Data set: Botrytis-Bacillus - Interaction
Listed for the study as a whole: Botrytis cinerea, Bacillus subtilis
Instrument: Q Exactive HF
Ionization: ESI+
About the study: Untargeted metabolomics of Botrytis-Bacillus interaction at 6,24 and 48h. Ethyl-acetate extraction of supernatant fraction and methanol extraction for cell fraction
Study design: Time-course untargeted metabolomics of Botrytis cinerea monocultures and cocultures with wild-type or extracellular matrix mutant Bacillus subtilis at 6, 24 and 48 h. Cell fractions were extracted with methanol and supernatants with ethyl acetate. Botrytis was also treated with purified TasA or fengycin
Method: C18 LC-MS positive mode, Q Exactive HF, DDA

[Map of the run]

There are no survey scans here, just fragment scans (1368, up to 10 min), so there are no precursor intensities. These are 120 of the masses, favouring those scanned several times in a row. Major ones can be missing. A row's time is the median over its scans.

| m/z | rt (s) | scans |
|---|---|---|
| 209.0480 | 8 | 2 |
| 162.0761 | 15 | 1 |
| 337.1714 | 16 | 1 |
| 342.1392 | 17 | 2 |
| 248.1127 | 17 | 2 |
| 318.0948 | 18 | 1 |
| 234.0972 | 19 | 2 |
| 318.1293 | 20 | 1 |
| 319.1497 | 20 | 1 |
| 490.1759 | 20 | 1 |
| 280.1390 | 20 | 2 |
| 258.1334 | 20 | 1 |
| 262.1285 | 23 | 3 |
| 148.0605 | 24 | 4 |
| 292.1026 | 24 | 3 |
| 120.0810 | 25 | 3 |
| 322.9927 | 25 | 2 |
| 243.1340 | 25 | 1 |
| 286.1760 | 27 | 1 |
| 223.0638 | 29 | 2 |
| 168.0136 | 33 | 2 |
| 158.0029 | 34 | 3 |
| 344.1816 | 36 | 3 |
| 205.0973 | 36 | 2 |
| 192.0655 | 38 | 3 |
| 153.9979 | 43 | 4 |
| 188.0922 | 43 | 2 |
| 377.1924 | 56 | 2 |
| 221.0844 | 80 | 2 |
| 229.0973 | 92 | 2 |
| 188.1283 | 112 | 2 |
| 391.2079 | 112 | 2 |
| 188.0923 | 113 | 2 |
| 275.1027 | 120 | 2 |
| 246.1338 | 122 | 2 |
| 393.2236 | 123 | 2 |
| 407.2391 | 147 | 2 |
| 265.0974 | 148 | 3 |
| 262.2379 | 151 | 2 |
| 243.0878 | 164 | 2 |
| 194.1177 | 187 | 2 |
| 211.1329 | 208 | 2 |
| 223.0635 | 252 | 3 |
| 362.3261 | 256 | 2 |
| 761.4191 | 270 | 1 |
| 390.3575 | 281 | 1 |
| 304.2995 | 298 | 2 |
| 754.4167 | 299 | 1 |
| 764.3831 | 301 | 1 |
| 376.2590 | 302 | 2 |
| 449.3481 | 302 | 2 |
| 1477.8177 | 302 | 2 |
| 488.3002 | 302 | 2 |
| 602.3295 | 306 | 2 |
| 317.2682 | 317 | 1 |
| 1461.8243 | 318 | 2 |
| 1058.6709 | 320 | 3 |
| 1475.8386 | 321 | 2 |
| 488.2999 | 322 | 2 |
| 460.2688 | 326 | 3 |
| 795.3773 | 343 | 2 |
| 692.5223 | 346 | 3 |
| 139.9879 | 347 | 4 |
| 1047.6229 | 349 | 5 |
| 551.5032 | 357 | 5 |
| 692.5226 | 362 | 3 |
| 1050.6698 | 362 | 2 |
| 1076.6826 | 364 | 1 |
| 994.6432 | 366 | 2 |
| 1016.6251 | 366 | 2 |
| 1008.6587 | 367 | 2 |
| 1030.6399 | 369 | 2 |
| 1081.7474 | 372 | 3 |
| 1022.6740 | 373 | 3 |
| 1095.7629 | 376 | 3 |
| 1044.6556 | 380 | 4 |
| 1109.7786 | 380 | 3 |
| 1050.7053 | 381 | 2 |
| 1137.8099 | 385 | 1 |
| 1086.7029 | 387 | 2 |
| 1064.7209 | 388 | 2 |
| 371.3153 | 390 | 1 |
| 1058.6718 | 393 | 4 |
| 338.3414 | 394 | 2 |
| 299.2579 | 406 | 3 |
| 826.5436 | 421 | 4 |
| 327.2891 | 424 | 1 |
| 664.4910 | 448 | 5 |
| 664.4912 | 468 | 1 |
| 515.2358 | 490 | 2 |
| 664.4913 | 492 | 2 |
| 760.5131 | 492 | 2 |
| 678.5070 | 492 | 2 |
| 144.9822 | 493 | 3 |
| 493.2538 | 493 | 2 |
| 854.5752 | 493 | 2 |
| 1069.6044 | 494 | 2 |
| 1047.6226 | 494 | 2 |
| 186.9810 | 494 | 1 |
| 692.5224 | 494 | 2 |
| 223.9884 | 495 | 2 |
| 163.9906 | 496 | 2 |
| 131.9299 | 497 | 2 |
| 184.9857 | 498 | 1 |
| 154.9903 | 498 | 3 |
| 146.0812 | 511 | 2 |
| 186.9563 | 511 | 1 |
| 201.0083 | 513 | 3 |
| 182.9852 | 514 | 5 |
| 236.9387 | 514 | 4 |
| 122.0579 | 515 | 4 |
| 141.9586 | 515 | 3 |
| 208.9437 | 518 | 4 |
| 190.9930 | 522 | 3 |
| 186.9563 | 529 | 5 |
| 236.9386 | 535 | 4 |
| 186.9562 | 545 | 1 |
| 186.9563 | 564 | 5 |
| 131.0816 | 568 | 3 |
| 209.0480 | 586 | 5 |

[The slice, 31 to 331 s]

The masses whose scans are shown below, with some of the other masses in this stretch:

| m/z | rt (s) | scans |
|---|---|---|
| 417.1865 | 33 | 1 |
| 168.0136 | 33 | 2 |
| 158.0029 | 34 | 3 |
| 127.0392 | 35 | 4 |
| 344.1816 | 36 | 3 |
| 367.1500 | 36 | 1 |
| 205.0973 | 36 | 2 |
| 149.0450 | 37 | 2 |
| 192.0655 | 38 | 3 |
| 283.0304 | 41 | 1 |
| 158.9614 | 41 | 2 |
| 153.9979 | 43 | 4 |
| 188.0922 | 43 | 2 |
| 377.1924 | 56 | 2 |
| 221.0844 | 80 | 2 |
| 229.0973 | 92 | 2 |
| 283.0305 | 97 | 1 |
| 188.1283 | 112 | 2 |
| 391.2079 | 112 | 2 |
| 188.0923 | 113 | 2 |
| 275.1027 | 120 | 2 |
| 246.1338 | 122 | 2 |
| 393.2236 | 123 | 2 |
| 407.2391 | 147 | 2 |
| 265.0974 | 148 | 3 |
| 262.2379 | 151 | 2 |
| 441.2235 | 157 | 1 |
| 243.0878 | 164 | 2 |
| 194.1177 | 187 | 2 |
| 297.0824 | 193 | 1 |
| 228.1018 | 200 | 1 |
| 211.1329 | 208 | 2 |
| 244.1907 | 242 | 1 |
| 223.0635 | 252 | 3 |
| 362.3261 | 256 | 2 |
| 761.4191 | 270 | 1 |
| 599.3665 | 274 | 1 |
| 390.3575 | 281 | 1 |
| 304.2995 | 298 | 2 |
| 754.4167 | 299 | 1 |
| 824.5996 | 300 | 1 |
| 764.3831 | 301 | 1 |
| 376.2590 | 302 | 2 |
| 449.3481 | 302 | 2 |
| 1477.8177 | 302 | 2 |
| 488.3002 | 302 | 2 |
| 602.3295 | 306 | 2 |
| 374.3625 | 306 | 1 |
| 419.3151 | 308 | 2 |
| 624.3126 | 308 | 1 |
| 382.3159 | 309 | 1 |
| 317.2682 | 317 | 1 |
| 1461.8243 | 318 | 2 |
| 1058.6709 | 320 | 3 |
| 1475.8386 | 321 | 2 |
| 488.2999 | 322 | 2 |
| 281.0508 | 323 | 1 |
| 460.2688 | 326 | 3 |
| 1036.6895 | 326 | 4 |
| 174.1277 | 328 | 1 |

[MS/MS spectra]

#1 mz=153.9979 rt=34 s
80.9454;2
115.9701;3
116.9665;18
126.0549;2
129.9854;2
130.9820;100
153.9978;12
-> Likely inorganic or metal-containing ion. (p = 0.80)

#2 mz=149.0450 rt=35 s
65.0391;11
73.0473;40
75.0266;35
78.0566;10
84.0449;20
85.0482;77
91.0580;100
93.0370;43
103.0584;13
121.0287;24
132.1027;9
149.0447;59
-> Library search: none. No formula scored well. Low-mass fragments fit 84.0449 C4H6NO+. Commonly read as 84.0449 (glutamate or glutamine fragment), though other structures fit.

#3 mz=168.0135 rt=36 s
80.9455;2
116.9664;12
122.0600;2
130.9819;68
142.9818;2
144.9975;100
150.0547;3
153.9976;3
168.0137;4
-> Likely inorganic or metal-containing ion. This scan alone may not settle the call. (p = 0.78)

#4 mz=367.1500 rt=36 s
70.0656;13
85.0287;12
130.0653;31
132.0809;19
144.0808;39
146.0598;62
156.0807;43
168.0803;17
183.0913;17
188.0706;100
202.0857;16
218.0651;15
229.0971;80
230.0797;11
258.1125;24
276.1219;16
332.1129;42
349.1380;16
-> [M+H]+ of C17H22N2O7; best candidate, uncertain: 1-beta-D-Glucopyranosyl-L-tryptophan, NC(Cc1cn(C2OC(CO)C(O)C(O)C2O)c2ccccc12)C(=O)O. (p = 0.70). Likely class: Nucleoside and nucleotide analogues.
Ranked candidates for C17H22N2O7 [M+H]+:
  1-beta-D-Glucopyranosyl-L-tryptophan, NC(Cc1cn(C2OC(CO)C(O)C(O)C2O)c2ccccc12)C(=O)O (0.70)
  Tryptophan 2-C-mannoside, NC(Cc1c(C2OC(CO)C(O)C(O)C2O)[nH]c2ccccc12)C(=O)O (0.09)
  something else (0.21)
Peaks:
  332.1129 = C17H18NO6+ loss of H2O + NH3
  258.1125 = C15H16NO3+
  230.0797 = C10H14O6+•
  229.0971 = C13H13N2O2+
  188.0706 = C11H10NO2+
  183.0913 = C12H11N2+
  168.0803 = C12H10N+
  156.0807 = C11H10N+
  146.0598 = C9H8NO+
  144.0808 = C10H10N+
  132.0809 = C9H10N+
  130.0653 = C9H8N+
  85.0287 = C4H5O2+
  70.0656 = C4H8N+

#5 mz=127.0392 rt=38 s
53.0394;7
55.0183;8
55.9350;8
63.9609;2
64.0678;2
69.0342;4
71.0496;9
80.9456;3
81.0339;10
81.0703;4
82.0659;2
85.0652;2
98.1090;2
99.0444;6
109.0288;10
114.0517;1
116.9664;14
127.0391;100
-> The ion is C6H7O3+. (p = 1.00).
Peaks:
  127.0391 = C6H7O3+ precursor
  109.0288 = C6H5O2+ loss of H2O
  99.0444 = C5H7O2+ loss of CO
  81.0339 = C5H5O+ loss of CH2O2
  71.0496 = C4H7O+ loss of C2O2
  69.0342 = C4H5O+ loss of C2H2O2
  55.0183 = C3H3O+ loss of C3H4O2
  53.0394 = C4H5+ loss of C2H2O3

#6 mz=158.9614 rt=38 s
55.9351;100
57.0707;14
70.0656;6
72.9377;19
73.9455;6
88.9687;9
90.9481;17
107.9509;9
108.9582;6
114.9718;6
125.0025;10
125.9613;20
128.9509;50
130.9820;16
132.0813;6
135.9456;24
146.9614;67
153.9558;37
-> Likely salt cluster ion. (p = 0.80)

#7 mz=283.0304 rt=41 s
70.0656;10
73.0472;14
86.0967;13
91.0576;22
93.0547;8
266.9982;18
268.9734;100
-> Likely inorganic or metal-containing ion. This scan alone may not settle the call. (p = 0.78)

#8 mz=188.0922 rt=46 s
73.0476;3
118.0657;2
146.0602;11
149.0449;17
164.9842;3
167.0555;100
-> Likely siloxane background ion. (p = 0.95)

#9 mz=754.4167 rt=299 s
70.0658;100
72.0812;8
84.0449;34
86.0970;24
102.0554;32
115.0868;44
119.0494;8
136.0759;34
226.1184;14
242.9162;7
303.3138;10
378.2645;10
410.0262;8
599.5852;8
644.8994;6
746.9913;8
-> Best ion formula, uncertain: C43H56N5O7+. (p = 0.66).
Peaks:
  378.2645 = C22H36NO4+
  226.1184 = C10H16N3O3+
  136.0759 = C8H10NO+
  119.0494 = C8H7O+
  115.0868 = C5H11N2O+
  102.0554 = C4H8NO2+
  86.0970 = C5H12N+
  84.0449 = C4H6NO+
  72.0812 = C4H10N+
  70.0658 = C4H8N+

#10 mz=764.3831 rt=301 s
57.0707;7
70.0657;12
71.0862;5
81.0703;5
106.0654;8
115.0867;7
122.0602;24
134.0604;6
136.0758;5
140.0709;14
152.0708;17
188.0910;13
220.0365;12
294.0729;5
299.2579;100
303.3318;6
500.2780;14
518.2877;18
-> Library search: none. No formula scored well. Low-mass fragments fit 152.0708 C8H10NO2+, 140.0709 C7H10NO2+, 136.0758 C8H10NO+, 122.0602 C7H8NO+, 115.0867 C5H11N2O+, 106.0654 C7H8N+, 81.0703 C6H9+, 71.0862 C5H11+, 70.0657 C4H8N+.

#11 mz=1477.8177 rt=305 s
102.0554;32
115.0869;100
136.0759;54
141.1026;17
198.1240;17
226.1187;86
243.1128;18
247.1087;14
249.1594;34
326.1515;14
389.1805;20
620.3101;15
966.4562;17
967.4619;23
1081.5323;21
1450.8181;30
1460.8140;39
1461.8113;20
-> Ion C73H113N12O20+, likely [M+H]+ of C73H112N12O20; structure open. (p = 0.93). Likely class: Peptidomimetics.
Ranked candidates for C73H112N12O20 [M+H]+:
  CCC(C)CCCCCCCCCCC(O)CC(=O)NC(CCC(=O)O)C(=O)NC(CCCN)C(=O)NC1Cc2ccc(cc2)OC(=O)C(C(C)CC)NC(=O)C(Cc2ccc(O)cc2)NC(=O)C(CCC(N)=O)NC(=O)C2CCCN2C(=O)C(C)NC(=O)C(CCC(=O)O)NC(=O)C(C(C)O)NC1=O (0.18)
  CCCCCCCCCCCCCCC(O)CC(=O)NC(CCC(=O)O)C(=O)NC(CCCN)C(=O)NC1Cc2ccc(cc2)OC(=O)C(C(C)CC)NC(=O)C(Cc2ccc(O)cc2)NC(=O)C(CCC(N)=O)NC(=O)C2CCCN2C(=O)C(C)NC(=O)C(CCC(=O)O)NC(=O)C(C(C)O)NC1=O (0.07)
  CCCCCCCCCCCC(C)CCC(O)C(=O)NC(CCC(=O)O)C(=O)NC(CCCN)C(=O)NC1Cc2ccc(cc2)OC(=O)C(C(C)CC)NC(=O)C(Cc2ccc(O)cc2)NC(=O)C(CCC(N)=O)NC(=O)C2CCCN2C(=O)C(C)NC(=O)C(CCC(=O)O)NC(=O)C(C(C)O)NC1=O (0.04)
  CCC(C)C1NC(=O)C(Cc2ccc(O)cc2)NC(=O)C(CCC(N)=O)NC(=O)C2CCCN2C(=O)C(C)NC(=O)C(CCC(=O)O)NC(=O)C(C(C)O)NC(=O)C(NC(=O)C(CCCN)NC(=O)C(CCC(=O)O)NC(=O)CC(O)CCCCCCCCCCCC(C)C)Cc2ccc(cc2)OC1=O (in silico) (0.03)
  SNA-60-367-4, CCC1NC(=O)C(CCC(=O)O)NC(=O)C(C(C)O)NC(=O)C(NC(=O)C(CCCN)NC(=O)C(CCC(=O)O)NC(=O)CC(O)CCCCCCCCCCC(C)C)Cc2ccc(cc2)OC(=O)C(C(C)CC)NC(=O)C(Cc2ccc(O)cc2)NC(=O)C(CCC(N)=O)NC(=O)C2CCCN2C1=O (0.03)
  something else (0.65)
Peaks:
  326.1515 = C18H20N3O3+
  247.1087 = C13H15N2O3+
  243.1128 = C14H15N2O2+
  226.1187 = C10H16N3O3+
  198.1240 = C9H16N3O2+
  141.1026 = C7H13N2O+
  136.0759 = C8H10NO+
  115.0869 = C5H11N2O+
  102.0554 = C4H8NO2+

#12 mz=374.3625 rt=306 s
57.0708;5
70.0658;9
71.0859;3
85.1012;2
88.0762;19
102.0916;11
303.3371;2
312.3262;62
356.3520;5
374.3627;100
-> [M+H]+ of C22H47NO3; a weak lead is 2-[hexadecyl-[2-(2-hydroxyethoxy)ethyl]amino]ethanol, CCCCCCCCCCCCCCCCN(CCO)CCOCCO or something close to it. (p = 0.61).
Peaks:
  374.3627 = C22H48NO3+ precursor
  356.3520 = C22H46NO2+ loss of H2O
  312.3262 = C20H42NO+ loss of C2H6O2
  102.0916 = C5H12NO+
  88.0762 = C4H10NO+
  71.0859 = C5H11+
  70.0658 = C4H8N+
  57.0708 = C4H9+

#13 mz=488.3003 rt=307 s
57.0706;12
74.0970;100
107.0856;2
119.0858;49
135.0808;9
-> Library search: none. Formula candidates: C28H42NO6+ 0.88. If C28H42NO6+: fragment formulas: 135.0808 C9H11O+, 119.0858 C9H11+, 74.0970 C4H12N+, 57.0706 C4H9+.

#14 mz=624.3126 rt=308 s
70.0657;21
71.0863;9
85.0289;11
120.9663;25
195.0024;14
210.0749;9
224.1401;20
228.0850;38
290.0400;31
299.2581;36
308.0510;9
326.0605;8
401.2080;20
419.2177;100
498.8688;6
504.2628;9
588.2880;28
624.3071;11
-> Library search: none. No formula scored well. Low-mass fragments fit 85.0289 C4H5O2+, 71.0863 C5H11+, 70.0657 C4H8N+. Commonly read as 70.0657 (proline immonium), though other structures fit.

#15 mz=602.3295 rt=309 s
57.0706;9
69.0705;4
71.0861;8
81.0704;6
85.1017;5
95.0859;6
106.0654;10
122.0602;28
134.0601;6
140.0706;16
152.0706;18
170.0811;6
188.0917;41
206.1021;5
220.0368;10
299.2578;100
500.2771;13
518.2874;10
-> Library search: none. Formula candidates: C26H53NO12P+ 0.47; C31H49NNaO9+ 0.13. Low-mass fragments fit 152.0706 C8H10NO2+, 140.0706 C7H10NO2+, 122.0602 C7H8NO+, 106.0654 C7H8N+, 95.0859 C7H11+, 81.0704 C6H9+, 71.0861 C5H11+, 57.0706 C4H9+.

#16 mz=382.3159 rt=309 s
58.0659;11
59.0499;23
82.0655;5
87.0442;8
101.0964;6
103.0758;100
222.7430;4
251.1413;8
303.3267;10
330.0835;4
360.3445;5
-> Best ion formula, uncertain: C19H44NO6+. (p = 0.59).
Ranked candidates for C19H40O6 [M+NH4]+:
  CCCCCCCCOCCOCCOCCOCCOCCOC (0.40)
  something else (0.60)
Peaks:
  103.0758 = C5H11O2+
  101.0964 = C6H13O+
  87.0442 = C4H7O2+
  59.0499 = C3H7O+

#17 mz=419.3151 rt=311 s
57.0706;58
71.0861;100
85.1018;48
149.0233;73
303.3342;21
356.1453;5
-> Ion C26H43O4+, likely [M+H]+ of C26H42O4; structure open. (p = 0.97). Likely class: Benzene and substituted derivatives.
Peaks:
  149.0233 = C8H5O3+
  85.1018 = C6H13+
  71.0861 = C5H11+
  57.0706 = C4H9+

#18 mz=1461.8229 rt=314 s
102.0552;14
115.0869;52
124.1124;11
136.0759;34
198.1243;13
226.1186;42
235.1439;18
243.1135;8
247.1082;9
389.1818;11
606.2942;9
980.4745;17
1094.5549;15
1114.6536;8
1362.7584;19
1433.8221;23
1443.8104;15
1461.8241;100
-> Ion C73H113N12O19+, likely [M+H]+ of C73H112N12O19; structure open. (p = 0.89). Likely class: Peptidomimetics.
Peaks:
  1461.8241 = C73H113N12O19+ precursor
  1362.7584 = C68H104N11O18+ loss of C5H9NO
  247.1082 = C13H15N2O3+
  243.1135 = C14H15N2O2+
  235.1439 = C13H19N2O2+
  226.1186 = C10H16N3O3+
  198.1243 = C9H16N3O2+
  136.0759 = C8H10NO+
  124.1124 = C8H14N+
  115.0869 = C5H11N2O+
  102.0552 = C4H8NO2+

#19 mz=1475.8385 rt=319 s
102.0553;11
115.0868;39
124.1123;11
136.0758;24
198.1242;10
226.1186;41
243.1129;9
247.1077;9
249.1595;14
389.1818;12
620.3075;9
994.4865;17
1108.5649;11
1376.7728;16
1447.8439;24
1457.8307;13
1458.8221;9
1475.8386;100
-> Ion C74H115N12O19+, likely [M+H]+ of C74H114N12O19; structure open. (p = 0.95). Likely class: Peptidomimetics.
Ranked candidates for C74H114N12O19 [M+H]+:
  SNA-60-367-17, CCC(C)C1N=C(O)C(Cc2ccc(O)cc2)N=C(O)C(CCC(N)=O)N=C(O)C2CCCN2C(=O)C(C(C)C)N=C(O)C(CCC(=O)O)N=C(O)C(C(C)O)N=C(O)C(NC(=O)C(CCCN)NC(=O)C(CCC(=O)O)NC(=O)CCCCCCCCCCCCC(C)C)Cc2ccc(cc2)OC1=O (0.19)
  SNA-60-367-18, CCCCCCCCCCCCCCCC(=O)NC(CCC(=O)O)C(=O)NC(CCCN)C(=O)NC1Cc2ccc(cc2)OC(=O)C(C(C)CC)N=C(O)C(Cc2ccc(O)cc2)N=C(O)C(CCC(N)=O)N=C(O)C2CCCN2C(=O)C(C(C)C)N=C(O)C(CCC(=O)O)N=C(O)C(C(C)O)N=C1O (0.16)
  something else (0.65)
Peaks:
  1475.8386 = C74H115N12O19+ precursor
  1458.8221 = C74H112N11O19+ loss of NH3
  1457.8307 = C74H113N12O18+ loss of H2O
  1447.8439 = C73H115N12O18+ loss of CO
  1376.7728 = C69H106N11O18+ loss of C5H9NO
  249.1595 = C14H21N2O2+
  247.1077 = C13H15N2O3+
  243.1129 = C14H15N2O2+
  226.1186 = C10H16N3O3+
  198.1242 = C9H16N3O2+
  136.0758 = C8H10NO+
  124.1123 = C8H14N+
  115.0868 = C5H11N2O+
  102.0553 = C4H8NO2+

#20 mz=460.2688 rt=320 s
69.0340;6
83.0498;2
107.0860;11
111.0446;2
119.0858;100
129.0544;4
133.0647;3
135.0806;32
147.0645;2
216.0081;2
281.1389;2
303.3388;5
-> The ion is C26H38NO6+. This scan alone may not settle the call. (p = 0.93).
Peaks:
  135.0806 = C9H11O+
  119.0858 = C9H11+
  107.0860 = C8H11+
  69.0340 = C4H5O+

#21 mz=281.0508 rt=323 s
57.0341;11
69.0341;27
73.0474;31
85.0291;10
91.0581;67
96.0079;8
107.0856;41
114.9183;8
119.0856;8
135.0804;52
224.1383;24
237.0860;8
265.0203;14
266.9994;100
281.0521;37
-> Likely siloxane background ion. (p = 0.95)

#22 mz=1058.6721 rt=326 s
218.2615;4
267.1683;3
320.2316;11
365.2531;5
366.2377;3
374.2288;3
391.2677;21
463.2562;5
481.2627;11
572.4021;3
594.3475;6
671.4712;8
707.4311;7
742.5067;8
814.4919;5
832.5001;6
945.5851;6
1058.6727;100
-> Ion C53H93N7NaO13+, likely [M+Na]+ of C53H93N7O13; structure open. (p = 0.97). Likely class: Peptidomimetics.
Ranked candidates for C53H93N7O13 [M+Na]+:
  Surfactin C, CC(C)CCCCCCCCCC1CC(O)=NC(CCC(=O)O)C(O)=NC(CC(C)C)C(O)=NC(CC(C)C)C(O)=NC(C(C)C)C(O)=NC(CC(=O)O)C(O)=NC(CC(C)C)C(O)=NC(CC(C)C)C(=O)O1 (0.18)
  CC(C)CCCCCCCCCCC1OC(=O)C(CC(C)C)NC(=O)C(CC(C)C)NC(=O)C(CC(=O)O)NC(=O)C(C(C)C)NC(=O)C(CC(C)C)NC(=O)C(CC(C)C)NC(=O)C(CCC(=O)O)NC1=O (0.10)
  CCCCCCCCCCCCC1CC(=O)NC(CCC(=O)O)C(=O)NC(CC(C)C)C(=O)NC(CC(C)C)C(=O)NC(C(C)C)C(=O)NC(CC(=O)O)C(=O)NC(CC(C)C)C(=O)NC(CC(C)C)C(=O)O1 (0.07)
  CCC(C)CCCCCCCCC1CC(O)=NC(CCC(=O)O)C(O)=NC(CC(C)C)C(O)=NC(CC(C)C)C(O)=NC(C(C)C)C(O)=NC(CC(=O)O)C(O)=NC(CC(C)C)C(O)=NC(CC(C)C)C(=O)O1 (0.06)
  CCC(C)CCCCCCCCC1CC(=O)NC(CCC(=O)O)C(=O)NC(CC(C)C)C(=O)NC(CC(C)C)C(=O)NC(C(C)C)C(=O)NC(CC(=O)O)C(=O)NC(CC(C)C)C(=O)NC(C(C)CC)C(=O)O1 (0.05)
  something else (0.54)
Peaks:
  1058.6727 = C53H93N7NaO13+ precursor
  945.5851 = C50H81N4O13+
  320.2316 = C16H31N3NaO2+
  267.1683 = C12H24N2NaO3+

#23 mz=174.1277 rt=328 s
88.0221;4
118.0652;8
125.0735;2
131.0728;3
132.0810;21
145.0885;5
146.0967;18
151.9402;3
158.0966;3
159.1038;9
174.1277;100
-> Likely 2,2,4-Trimethyl-1,2-dihydroquinoline, CC1=CC(C)(C)Nc2ccccc21 (C12H15N, [M+H]+). (p = 0.83). Likely class: Quinolines and derivatives.
Ranked candidates for C12H15N [M+H]+:
  2,2,4-Trimethyl-1,2-dihydroquinoline, CC1=CC(C)(C)Nc2ccccc21 (0.83)
  something else (0.17)
Peaks:
  174.1277 = C12H16N+ precursor
  159.1038 = C11H13N+•
  158.0966 = C11H12N+ loss of CH4
  146.0967 = C10H12N+ loss of C2H4
  145.0885 = C10H11N+•
  132.0810 = C9H10N+ loss of C3H6
  131.0728 = C9H9N+•
  118.0652 = C8H8N+ loss of C4H8

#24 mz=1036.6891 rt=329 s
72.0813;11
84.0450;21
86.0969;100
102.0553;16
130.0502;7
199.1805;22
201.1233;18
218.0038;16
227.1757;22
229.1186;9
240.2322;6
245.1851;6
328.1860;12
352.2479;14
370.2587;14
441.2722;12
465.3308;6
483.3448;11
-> Ion C53H94N7O13+, likely [M+H]+ of C53H93N7O13; structure open. (p = 1.00).
Peaks:
  441.2722 = C21H37N4O6+
  240.2322 = C15H30NO+
  229.1186 = C10H17N2O4+
  227.1757 = C12H23N2O2+
  201.1233 = C9H17N2O3+
  199.1805 = C11H23N2O+
  130.0502 = C5H8NO3+
  102.0553 = C4H8NO2+
  86.0969 = C5H12N+
  84.0450 = C4H6NO+
  72.0813 = C4H10N+

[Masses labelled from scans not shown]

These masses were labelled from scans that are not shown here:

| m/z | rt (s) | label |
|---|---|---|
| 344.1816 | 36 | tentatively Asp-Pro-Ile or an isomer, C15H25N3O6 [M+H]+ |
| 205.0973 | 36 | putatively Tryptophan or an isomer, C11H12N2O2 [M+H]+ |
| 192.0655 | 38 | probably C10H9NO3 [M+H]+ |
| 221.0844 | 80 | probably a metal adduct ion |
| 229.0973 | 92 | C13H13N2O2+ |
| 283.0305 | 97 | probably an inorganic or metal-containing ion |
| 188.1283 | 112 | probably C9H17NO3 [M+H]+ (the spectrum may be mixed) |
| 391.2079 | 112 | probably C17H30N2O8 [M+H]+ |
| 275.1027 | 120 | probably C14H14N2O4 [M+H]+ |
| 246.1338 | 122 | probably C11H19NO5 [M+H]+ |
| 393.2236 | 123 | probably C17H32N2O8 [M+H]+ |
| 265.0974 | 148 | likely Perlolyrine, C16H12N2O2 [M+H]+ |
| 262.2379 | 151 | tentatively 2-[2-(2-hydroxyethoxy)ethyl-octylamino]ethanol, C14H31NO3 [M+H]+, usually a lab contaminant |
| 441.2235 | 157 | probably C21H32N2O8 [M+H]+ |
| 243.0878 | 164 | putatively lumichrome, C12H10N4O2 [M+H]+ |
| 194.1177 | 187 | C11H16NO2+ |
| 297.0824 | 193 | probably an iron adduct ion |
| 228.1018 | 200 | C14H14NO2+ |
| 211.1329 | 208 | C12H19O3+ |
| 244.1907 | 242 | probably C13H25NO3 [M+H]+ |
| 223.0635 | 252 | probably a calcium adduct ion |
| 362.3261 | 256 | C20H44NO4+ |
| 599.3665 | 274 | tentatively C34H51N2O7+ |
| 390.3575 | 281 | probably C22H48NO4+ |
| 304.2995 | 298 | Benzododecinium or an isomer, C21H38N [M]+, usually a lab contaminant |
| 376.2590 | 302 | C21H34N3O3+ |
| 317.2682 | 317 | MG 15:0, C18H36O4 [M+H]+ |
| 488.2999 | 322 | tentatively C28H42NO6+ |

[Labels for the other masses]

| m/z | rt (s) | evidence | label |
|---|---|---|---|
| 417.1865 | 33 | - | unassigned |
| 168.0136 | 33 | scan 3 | probably an inorganic or metal-containing ion |
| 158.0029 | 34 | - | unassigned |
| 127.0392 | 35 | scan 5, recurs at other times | C6H7O3+ (perhaps background, or a peak's tail) |
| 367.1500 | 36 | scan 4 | tentatively 1-beta-D-Glucopyranosyl-L-tryptophan, C17H22N2O7 [M+H]+ |
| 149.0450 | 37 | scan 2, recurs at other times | unassigned (perhaps background, or a peak's tail) |
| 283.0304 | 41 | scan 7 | probably an inorganic or metal-containing ion |
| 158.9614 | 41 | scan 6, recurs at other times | probably a salt cluster ion (perhaps background, or a peak's tail) |
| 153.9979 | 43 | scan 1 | probably an inorganic or metal-containing ion |
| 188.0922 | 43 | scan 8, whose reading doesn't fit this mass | unassigned |
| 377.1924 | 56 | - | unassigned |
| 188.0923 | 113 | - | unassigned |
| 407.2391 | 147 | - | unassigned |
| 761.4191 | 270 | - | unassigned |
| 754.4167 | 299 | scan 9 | tentatively C43H56N5O7+ |
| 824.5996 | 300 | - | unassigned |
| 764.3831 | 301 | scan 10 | unassigned |
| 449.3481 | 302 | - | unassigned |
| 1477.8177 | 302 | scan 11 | probably C73H112N12O20 [M+H]+ |
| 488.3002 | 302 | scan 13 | unassigned |
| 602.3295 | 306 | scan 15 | unassigned |
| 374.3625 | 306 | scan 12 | tentatively 2-[hexadecyl-[2-(2-hydroxyethoxy)ethyl]amino]ethanol or an isomer, C22H47NO3 [M+H]+, usually a lab contaminant |
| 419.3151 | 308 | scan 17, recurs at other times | probably C26H42O4 [M+H]+ (perhaps background, or a peak's tail) |
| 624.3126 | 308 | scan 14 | unassigned |
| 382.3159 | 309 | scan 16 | tentatively C19H44NO6+ |
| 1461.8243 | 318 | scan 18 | probably C73H112N12O19 [M+H]+ |
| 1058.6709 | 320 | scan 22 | probably C53H93N7O13 [M+Na]+ |
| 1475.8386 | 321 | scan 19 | probably C74H114N12O19 [M+H]+ |
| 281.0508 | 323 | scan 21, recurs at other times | probably a siloxane background ion (perhaps background, or a peak's tail) |
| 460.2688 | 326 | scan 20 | probably C26H38NO6+ |
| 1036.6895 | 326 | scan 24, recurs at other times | probably C53H93N7O13 [M+H]+ (perhaps background, or a peak's tail) |
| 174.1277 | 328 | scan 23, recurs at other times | likely 2,2,4-Trimethyl-1,2-dihydroquinoline, C12H15N [M+H]+, usually a lab contaminant (perhaps background, or a peak's tail) |